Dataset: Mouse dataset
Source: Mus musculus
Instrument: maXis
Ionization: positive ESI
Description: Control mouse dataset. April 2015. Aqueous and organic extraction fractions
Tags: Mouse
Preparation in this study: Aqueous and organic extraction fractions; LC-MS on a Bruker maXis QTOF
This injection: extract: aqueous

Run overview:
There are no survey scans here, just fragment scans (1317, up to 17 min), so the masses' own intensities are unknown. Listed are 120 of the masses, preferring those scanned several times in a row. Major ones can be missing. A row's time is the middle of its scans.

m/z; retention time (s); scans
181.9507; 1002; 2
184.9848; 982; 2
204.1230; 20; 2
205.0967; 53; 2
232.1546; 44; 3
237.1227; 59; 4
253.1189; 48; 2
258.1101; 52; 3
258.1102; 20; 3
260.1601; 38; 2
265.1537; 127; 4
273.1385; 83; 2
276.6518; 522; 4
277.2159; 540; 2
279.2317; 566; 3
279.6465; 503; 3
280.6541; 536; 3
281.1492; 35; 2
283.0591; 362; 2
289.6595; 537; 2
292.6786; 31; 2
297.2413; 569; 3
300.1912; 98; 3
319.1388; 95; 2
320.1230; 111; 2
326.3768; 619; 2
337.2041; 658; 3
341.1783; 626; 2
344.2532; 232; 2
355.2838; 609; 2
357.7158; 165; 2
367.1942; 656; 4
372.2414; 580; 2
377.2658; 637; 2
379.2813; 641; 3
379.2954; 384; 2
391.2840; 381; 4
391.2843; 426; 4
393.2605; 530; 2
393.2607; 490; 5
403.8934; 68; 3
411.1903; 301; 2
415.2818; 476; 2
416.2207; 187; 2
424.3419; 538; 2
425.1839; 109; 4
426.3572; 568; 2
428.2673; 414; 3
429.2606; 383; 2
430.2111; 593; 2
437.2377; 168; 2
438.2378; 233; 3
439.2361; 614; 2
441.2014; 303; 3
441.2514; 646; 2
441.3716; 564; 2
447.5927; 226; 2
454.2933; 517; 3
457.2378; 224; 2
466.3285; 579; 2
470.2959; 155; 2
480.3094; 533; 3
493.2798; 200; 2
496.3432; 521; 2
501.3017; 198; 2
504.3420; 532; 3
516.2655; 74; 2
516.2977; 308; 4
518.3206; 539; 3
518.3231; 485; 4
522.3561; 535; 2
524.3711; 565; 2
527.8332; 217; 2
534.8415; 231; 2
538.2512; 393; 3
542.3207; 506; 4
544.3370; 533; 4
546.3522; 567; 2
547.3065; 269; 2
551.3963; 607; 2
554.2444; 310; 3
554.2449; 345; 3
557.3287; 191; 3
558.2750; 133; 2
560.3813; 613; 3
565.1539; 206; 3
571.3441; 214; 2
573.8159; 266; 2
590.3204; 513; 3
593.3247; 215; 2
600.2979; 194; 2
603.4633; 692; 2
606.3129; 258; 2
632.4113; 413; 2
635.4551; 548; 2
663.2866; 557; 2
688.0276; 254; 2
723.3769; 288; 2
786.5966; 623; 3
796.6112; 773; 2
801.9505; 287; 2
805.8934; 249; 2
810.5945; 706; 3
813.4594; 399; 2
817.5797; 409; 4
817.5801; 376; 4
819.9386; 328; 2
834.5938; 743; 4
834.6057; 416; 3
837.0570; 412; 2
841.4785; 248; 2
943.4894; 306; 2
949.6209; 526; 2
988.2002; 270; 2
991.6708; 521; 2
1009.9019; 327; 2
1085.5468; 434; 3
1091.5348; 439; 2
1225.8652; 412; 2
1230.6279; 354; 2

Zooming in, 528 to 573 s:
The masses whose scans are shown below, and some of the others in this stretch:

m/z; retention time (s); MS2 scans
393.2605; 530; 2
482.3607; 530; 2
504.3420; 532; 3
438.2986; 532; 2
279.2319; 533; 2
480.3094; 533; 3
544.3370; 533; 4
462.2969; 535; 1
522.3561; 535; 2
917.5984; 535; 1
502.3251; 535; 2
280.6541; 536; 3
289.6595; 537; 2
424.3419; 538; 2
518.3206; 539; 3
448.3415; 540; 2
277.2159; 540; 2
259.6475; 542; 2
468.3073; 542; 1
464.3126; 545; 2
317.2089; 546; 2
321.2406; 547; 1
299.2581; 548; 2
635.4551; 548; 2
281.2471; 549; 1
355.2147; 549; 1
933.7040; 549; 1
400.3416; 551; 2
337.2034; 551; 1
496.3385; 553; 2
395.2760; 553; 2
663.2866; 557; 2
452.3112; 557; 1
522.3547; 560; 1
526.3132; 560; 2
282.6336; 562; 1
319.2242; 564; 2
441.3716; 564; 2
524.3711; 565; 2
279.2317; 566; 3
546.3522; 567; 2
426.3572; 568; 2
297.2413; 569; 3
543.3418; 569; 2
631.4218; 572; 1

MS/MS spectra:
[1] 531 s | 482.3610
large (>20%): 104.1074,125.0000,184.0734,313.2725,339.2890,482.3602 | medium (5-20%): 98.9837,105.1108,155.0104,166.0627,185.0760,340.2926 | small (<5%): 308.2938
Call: Probably LPC O-16:0, C24H52NO6P, as [M+H]+. Confidence 0.74.

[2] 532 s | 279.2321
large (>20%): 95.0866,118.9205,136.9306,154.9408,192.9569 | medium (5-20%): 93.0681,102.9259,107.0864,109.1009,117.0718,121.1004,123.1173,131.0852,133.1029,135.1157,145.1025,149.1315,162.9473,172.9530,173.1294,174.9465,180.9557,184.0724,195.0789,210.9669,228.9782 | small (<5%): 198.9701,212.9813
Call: Ion formula probably C18H31O2+. This scan alone may not settle the call. Some main peaks are unassigned, so the spectrum may be mixed.

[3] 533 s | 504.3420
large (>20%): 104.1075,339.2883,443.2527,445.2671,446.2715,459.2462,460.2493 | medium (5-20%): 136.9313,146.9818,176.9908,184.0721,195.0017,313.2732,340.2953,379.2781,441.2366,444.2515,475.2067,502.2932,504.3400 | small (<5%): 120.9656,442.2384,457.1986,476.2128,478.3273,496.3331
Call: Comes out with scan 1, and together they fit one molecule, C24H52NO6P, as [M+H]+ there and [M+Na]+ here. The ion is then C24H52NNaO6P+.

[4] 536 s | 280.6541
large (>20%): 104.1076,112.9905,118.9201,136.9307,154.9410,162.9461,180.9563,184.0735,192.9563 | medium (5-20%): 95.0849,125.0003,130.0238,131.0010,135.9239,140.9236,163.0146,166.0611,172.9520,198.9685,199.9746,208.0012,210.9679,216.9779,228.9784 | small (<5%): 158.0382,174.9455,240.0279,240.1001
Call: Likely inorganic or metal-containing ion. Confidence 0.80.

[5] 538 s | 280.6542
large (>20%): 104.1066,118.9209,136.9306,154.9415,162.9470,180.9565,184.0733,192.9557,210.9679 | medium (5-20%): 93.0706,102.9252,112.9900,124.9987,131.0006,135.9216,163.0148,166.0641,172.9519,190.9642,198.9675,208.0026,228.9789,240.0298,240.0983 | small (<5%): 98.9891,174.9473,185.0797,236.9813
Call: Likely inorganic or metal-containing ion. Confidence 0.80.

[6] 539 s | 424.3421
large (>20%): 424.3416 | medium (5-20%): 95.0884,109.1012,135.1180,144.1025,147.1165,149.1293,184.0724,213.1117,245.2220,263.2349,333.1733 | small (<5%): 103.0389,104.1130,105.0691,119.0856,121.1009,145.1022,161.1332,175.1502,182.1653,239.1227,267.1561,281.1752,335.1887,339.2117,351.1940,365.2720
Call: Small ions: 147.1165 C11H15+, 144.1025 C7H14NO2+, 121.1009 C9H13+, 119.0856 C9H11+, 109.1012 C8H13+. No formula scored well. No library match.

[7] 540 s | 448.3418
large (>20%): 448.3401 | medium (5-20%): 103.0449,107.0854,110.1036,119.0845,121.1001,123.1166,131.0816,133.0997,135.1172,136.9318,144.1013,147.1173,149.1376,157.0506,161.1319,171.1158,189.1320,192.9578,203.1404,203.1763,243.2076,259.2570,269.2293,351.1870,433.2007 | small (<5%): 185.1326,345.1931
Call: Ion formula probably C27H46NO4+.

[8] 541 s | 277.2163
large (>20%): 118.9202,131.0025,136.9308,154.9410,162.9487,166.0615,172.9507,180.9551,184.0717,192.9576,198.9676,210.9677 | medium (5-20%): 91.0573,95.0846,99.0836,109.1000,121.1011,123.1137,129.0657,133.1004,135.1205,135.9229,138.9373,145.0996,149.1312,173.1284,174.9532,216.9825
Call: Small ions: 133.1004 C10H13+, 121.1011 C9H13+. No formula scored well. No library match.

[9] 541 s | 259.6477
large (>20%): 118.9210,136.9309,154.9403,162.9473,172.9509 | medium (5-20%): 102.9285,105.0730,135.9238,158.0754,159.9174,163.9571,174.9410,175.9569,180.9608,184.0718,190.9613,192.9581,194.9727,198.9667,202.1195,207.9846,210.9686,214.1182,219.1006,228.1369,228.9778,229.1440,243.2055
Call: Likely inorganic or metal-containing ion. Confidence 0.80.

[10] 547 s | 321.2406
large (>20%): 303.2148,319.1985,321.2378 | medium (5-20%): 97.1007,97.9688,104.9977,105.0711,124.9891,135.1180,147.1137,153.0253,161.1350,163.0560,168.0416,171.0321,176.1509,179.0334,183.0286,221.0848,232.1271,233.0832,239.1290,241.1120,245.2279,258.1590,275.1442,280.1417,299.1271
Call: Ion formula probably C18H34NaO3+. This scan alone may not settle the call.

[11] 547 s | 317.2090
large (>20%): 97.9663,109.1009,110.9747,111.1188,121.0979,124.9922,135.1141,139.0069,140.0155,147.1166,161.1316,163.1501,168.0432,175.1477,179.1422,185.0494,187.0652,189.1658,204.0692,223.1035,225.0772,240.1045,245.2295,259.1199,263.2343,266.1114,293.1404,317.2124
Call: Small ions: 161.1316 C12H17+, 147.1166 C11H15+, 109.1009 C8H13+. No formula scored well. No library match.

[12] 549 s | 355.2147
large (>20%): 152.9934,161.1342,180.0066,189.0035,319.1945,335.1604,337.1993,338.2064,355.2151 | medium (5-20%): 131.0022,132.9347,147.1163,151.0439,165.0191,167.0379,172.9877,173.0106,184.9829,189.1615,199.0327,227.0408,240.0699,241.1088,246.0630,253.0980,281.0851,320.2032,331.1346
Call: Losses from the precursor: 2 H2O to 319.1945. Small ions: 147.1163 C11H15+. No formula scored well. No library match.

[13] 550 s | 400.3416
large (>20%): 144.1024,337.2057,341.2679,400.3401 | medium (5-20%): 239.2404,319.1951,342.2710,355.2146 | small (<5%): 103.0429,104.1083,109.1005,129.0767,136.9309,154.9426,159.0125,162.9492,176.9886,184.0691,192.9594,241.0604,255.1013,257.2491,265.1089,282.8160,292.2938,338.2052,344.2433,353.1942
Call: Losses from the precursor: C3H9N to 341.2679. Composition C23H46NO4+; not identified further.

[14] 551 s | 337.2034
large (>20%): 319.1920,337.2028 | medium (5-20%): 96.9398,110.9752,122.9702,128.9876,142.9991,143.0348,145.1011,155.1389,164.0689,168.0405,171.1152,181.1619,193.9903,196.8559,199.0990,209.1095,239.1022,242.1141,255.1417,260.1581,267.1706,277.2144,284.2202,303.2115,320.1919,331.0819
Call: Losses from the precursor: H2O to 319.1920. Small ions: 145.1011 C11H13+. Tentative formulas, best first: C16H33O5S+, score 0.13. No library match.

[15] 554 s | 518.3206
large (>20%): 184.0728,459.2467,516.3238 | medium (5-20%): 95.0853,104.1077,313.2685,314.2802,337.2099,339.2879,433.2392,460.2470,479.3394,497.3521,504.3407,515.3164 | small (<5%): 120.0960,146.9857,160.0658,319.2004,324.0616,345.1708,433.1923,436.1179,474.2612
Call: Losses from the precursor: C3H9N to 459.2467. Ion formula probably C24H50NNaO7P+. Confidence 0.51.

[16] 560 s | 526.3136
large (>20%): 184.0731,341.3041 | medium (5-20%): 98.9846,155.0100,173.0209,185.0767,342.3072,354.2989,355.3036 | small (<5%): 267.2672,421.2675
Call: A weak lead: LPS 18:0, C24H48NO9P, [M+H]+. Confidence 0.57.

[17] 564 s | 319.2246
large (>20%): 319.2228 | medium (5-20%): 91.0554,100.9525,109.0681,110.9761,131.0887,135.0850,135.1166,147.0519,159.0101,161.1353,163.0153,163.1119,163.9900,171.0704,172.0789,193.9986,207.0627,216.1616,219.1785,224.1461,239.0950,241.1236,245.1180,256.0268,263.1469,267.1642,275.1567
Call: Composition C18H32NaO3+; not identified further. This ion alone may not settle the call.

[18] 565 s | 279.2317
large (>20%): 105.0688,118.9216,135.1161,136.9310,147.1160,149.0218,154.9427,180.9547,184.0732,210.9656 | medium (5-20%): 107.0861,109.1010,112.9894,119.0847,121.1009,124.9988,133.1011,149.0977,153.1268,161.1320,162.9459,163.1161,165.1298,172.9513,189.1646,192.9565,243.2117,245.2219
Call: Losses from the precursor: 2 H2O to 243.2117. Small ions: 147.1160 C11H15+, 135.1161 C10H15+, 133.1011 C10H13+, 119.0847 C9H11+, 109.1010 C8H13+. No formula scored well. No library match.

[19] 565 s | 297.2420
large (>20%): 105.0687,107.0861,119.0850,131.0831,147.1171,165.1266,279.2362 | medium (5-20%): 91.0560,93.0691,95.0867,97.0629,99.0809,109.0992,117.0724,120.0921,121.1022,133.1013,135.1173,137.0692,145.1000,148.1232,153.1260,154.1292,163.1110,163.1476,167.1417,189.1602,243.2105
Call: Losses from the precursor: 3 H2O to 243.2105. Ion formula probably C18H33O3+. This ion alone may not settle the call. Confidence 0.79.

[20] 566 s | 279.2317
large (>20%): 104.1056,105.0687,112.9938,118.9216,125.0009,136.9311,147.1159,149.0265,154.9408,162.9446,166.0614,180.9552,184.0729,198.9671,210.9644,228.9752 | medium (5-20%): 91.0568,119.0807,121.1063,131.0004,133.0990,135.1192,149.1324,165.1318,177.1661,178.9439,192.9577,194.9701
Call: Small ions: 149.1324 C11H17+, 147.1159 C11H15+. No formula scored well. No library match.

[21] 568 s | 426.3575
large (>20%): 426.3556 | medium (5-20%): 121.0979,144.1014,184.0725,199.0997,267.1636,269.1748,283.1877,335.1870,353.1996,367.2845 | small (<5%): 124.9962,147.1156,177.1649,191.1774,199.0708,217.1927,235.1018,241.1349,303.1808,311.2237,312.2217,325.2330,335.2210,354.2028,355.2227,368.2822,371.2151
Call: Losses from the precursor: C3H9N to 367.2845. No formula scored well. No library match.

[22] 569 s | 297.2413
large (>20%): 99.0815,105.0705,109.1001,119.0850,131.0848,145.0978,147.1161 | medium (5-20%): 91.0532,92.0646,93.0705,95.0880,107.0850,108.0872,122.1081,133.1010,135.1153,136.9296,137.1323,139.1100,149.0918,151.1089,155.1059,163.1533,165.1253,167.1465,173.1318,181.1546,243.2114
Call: Likely formula C18H32O3 ([M+H]+, ion C18H33O3+). Confidence 0.74.

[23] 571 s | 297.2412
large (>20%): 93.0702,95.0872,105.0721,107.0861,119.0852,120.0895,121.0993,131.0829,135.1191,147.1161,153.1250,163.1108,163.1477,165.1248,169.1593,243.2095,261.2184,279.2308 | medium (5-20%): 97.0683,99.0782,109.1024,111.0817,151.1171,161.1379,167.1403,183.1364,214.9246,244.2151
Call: Losses from the precursor: H2O to 279.2308, 3 H2O to 243.2095. Ion formula probably C18H33O3+. This ion alone may not settle the call. Some main peaks are unassigned, so the spectrum may be mixed.

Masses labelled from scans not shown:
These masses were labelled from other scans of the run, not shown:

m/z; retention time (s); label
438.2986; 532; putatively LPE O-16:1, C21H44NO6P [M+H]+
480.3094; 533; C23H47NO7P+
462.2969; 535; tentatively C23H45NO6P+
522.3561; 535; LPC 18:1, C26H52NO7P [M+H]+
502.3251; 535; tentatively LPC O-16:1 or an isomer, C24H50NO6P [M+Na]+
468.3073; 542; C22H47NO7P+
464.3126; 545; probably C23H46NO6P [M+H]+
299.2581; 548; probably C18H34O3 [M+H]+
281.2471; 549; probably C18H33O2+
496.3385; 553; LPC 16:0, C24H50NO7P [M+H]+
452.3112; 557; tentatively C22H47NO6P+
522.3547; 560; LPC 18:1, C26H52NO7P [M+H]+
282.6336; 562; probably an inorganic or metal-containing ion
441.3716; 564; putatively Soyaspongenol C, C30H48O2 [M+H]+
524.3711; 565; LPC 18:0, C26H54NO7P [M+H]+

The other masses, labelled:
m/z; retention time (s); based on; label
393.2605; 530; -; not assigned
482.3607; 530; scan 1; likely LPC O-16:0, C24H52NO6P [M+H]+
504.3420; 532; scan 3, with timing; probably [M+Na]+ of the molecule that gives 482.3607 (likely LPC O-16:0)
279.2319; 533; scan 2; tentatively C18H31O2+ (the spectrum may be mixed)
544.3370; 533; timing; probably [M+Na]+ of the molecule that gives 522.3561 (LPC 18:1)
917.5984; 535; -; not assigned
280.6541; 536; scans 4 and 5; probably an inorganic or metal-containing ion
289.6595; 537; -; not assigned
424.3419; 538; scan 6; not assigned
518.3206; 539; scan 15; tentatively C24H50NNaO7P+
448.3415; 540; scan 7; tentatively C27H46NO4+
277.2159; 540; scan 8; not assigned
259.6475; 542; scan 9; probably an inorganic or metal-containing ion
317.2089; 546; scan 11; not assigned
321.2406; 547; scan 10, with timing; probably [M+Na]+ of the molecule that gives 299.2581 (C18H34O3)
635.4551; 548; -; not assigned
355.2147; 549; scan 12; not assigned
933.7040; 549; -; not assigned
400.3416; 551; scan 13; probably C23H46NO4+
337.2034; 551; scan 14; not assigned
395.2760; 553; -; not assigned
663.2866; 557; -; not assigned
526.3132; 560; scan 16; tentatively LPS 18:0, C24H48NO9P [M+H]+
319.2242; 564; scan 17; probably C18H32NaO3+
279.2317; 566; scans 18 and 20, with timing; probably [M+H-H2O]+ of the molecule that gives 297.2413 (C18H32O3)
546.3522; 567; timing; probably [M+Na]+ of the molecule that gives 524.3711 (LPC 18:0)
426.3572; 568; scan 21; not assigned
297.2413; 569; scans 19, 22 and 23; probably C18H32O3 [M+H]+
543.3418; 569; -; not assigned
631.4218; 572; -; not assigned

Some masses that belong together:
- At 530 s, 2 masses probably come from one molecule, likely LPC O-16:0 (C24H52NO6P): 482.3607 [M+H]+ and 504.3420 [M+Na]+.
- At 535 s, 2 masses probably come from one molecule, LPC 18:1 (C26H52NO7P): 522.3561 [M+H]+ and 544.3370 [M+Na]+.
- At 548 s, 2 masses probably come from one molecule, C18H34O3: 299.2581 [M+H]+ and 321.2406 [M+Na]+.
- At 565 s, 2 masses probably come from one molecule, LPC 18:0 (C26H54NO7P): 524.3711 [M+H]+ and 546.3522 [M+Na]+.
- At 569 s, 2 masses probably come from one molecule, C18H32O3: 297.2413 [M+H]+ and 279.2317 [M+H-H2O]+.